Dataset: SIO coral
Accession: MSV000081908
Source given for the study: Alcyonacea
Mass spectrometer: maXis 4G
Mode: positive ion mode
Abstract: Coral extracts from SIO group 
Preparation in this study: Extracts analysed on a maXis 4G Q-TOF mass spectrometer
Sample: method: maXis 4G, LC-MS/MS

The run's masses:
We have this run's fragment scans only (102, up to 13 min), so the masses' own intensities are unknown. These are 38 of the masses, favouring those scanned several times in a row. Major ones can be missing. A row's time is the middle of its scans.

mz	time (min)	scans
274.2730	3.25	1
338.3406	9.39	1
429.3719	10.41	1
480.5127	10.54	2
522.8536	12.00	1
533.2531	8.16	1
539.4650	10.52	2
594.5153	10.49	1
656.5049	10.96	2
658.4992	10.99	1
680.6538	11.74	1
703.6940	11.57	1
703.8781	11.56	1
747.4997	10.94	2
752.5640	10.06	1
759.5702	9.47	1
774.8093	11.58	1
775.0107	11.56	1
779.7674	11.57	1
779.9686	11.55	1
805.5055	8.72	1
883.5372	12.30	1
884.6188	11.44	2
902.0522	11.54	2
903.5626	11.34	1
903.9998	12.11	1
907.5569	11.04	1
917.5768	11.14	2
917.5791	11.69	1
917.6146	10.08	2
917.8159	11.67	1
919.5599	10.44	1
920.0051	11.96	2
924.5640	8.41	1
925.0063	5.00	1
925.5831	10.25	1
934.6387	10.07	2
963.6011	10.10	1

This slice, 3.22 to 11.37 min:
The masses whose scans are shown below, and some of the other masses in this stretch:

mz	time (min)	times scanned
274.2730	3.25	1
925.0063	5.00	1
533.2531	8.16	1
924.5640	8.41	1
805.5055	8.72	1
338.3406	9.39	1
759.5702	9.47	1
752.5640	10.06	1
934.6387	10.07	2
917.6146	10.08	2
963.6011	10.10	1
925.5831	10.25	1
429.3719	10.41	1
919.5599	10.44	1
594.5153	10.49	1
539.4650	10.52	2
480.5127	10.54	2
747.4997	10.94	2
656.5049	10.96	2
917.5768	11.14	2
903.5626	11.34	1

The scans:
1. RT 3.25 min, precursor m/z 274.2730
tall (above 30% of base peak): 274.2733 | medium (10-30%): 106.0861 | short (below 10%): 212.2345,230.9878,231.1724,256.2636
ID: The ion is C16H36NO2+. (p = 1.00).
Possible structures (probability):
Palmitic acid, CCCCCCCCCCCCCCCC(=O)O as [M+NH4]+: 26%
Lauryldiethanolamine, CCCCCCCCCCCCN(CCO)CCO as [M+H]+: 11%
3-[dodecyl(methyl)amino]propane-1,2-diol, CCCCCCCCCCCCN(C)CC(O)CO as [M+H]+: 3%
not listed: 60%
Peaks:
m/z 274.2733 precursor
m/z 256.2636 C16H34NO+ loss of H2O
m/z 106.0861 C4H12NO2+

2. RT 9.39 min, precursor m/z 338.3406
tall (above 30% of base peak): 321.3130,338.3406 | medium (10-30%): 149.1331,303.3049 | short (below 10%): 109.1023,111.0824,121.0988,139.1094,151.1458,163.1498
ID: Probably FA 22:1 amide, C22H43NO, as [M+H]+.

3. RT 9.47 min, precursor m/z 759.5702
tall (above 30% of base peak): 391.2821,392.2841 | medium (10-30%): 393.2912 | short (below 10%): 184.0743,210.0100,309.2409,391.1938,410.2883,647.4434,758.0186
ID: Ion formula probably C44H80NaO8+. (p = 0.78).
Peaks:
m/z 309.2409 C19H33O3+

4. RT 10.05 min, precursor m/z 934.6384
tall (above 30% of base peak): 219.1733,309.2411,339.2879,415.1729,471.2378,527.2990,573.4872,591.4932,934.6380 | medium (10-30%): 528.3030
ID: Tentatively CC(C)(C)c1cc(CCC(=O)OCC(CO)(COC(=O)CCc2cc(C(C)(C)C)c(O)c(C(C)(C)C)c2)COC(=O)CCc2cc(C(C)(C)C)c(O)c(C(C)(C)C)c2)cc(C(C)(C)C)c1O or a related isomer (C56H84O10, [M+NH4]+). This ion alone may not settle the call. (p = 0.50).
Peaks:
m/z 934.6380 precursor
m/z 573.4872 C37H65O4+
m/z 527.2990 C31H43O7+
m/z 471.2378 C27H35O7+
m/z 415.1729 C23H27O7+
m/z 339.2879 C21H39O3+
m/z 309.2411 C19H33O3+
m/z 219.1733 C15H23O+

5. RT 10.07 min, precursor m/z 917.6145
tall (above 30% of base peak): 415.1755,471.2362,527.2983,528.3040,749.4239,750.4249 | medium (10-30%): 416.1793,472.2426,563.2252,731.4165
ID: Elutes with scan 4, and together they fit one molecule, C56H84O10, as [M+NH4]+ there and [M+H]+ here. Tentatively CC(C)(C)c1cc(CCC(=O)OCC(CO)(COC(=O)CCc2cc(C(C)(C)C)c(O)c(C(C)(C)C)c2)COC(=O)CCc2cc(C(C)(C)C)c(O)c(C(C)(C)C)c2)cc(C(C)(C)C)c1O (C56H84O10, [M+H]+). (p = 0.64).
Possible structures for C56H84O10 [M+H]+ (probability):
CC(C)(C)c1cc(CCC(=O)OCC(CO)(COC(=O)CCc2cc(C(C)(C)C)c(O)c(C(C)(C)C)c2)COC(=O)CCc2cc(C(C)(C)C)c(O)c(C(C)(C)C)c2)cc(C(C)(C)C)c1O: 64%
not listed: 36%
Peaks:
m/z 749.4239 C44H61O10+
m/z 731.4165 C44H59O9+
m/z 563.2252 C32H35O9+
m/z 527.2983 C31H43O7+
m/z 472.2426 C27H36O7+•
m/z 471.2362 C27H35O7+
m/z 415.1755 C23H27O7+

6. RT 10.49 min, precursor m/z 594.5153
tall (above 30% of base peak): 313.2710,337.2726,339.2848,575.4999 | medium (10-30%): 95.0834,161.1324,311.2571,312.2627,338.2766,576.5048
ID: Low-mass fragments fit 161.1324 C12H17+.

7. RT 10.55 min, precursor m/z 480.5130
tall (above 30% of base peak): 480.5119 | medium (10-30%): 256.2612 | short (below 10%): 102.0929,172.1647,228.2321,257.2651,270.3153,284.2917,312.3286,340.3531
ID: The ion is C32H66NO+. A better scan would help confirm this.

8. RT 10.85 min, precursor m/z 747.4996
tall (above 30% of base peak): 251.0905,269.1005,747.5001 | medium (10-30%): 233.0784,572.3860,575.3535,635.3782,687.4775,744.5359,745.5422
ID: Mass differences fit C2H4O2 to 687.4775.

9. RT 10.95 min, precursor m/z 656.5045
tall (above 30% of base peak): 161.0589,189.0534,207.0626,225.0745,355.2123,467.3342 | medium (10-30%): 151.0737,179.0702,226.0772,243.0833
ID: Ion formula probably C37H70NO8+. A better scan would help confirm this. (p = 0.88).
Peaks:
m/z 467.3342 C27H47O6+
m/z 225.0745 C11H13O5+
m/z 189.0534 C11H9O3+
m/z 179.0702 C10H11O3+
m/z 161.0589 C10H9O2+

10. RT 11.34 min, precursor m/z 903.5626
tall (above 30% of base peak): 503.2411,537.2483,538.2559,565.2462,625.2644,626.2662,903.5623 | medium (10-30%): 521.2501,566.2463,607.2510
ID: Ion formula probably C55H75N4O7+. The call may need more than this one scan. (p = 0.67).
Possible structures for C55H74N4O7 [M+H]+ (probability):
C=Cc1c(C)c2cc3nc(c4c5nc(cc6[nH]c(cc1[nH]2)c(C)c6CC)C(C)=C5C(=O)OC4(O)C(=O)OC)C(CCC(=O)OCC=C(C)CCCC(C)CCCC(C)CCCC(C)C)C3C: 11%
not listed: 89%
Peaks:
m/z 903.5623 precursor
m/z 625.2644 C35H37N4O7+
m/z 607.2510 C35H35N4O6+
m/z 565.2462 C35H35NO6+•
m/z 537.2483 C32H33N4O4+
m/z 521.2501 C31H37O7+

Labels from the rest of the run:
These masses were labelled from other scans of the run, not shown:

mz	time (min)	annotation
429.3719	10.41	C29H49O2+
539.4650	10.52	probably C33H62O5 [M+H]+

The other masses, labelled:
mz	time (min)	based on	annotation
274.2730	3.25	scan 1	C16H36NO2+
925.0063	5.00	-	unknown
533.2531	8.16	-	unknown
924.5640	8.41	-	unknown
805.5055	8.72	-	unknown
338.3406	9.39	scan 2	likely FA 22:1 amide, C22H43NO [M+H]+, usually a lab contaminant
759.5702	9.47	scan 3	tentatively C44H80NaO8+
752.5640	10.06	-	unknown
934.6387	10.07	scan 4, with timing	probably [M+NH4]+ of the molecule that gives 917.6146 (C56H84O10), usually a lab contaminant
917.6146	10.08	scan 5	tentatively CC(C)(C)c1cc(CCC(=O)OCC(CO)(COC(=O)CCc2cc(C(C)(C)C)c(O)c(C(C)(C)C)c2)COC(=O)CCc2cc(C(C)(C)C)c(O)c(C(C)(C)C)c2)cc(C(C)(C)C)c1O, C56H84O10 [M+H]+, usually a lab contaminant
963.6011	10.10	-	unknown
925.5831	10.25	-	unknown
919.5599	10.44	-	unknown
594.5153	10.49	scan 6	unknown
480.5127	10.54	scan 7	probably C32H66NO+
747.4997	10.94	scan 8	unknown
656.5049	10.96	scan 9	tentatively C37H70NO8+
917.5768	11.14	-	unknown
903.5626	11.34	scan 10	tentatively C55H75N4O7+

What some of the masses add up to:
- At 10.08 min, 2 masses probably come from one molecule, tentatively CC(C)(C)c1cc(CCC(=O)OCC(CO)(COC(=O)CCc2cc(C(C)(C)C)c(O)c(C(C)(C)C)c2)COC(=O)CCc2cc(C(C)(C)C)c(O)c(C(C)(C)C)c2)cc(C(C)(C)C)c1O (C56H84O10), usually a lab contaminant: 917.6146 [M+H]+ and 934.6387 [M+NH4]+.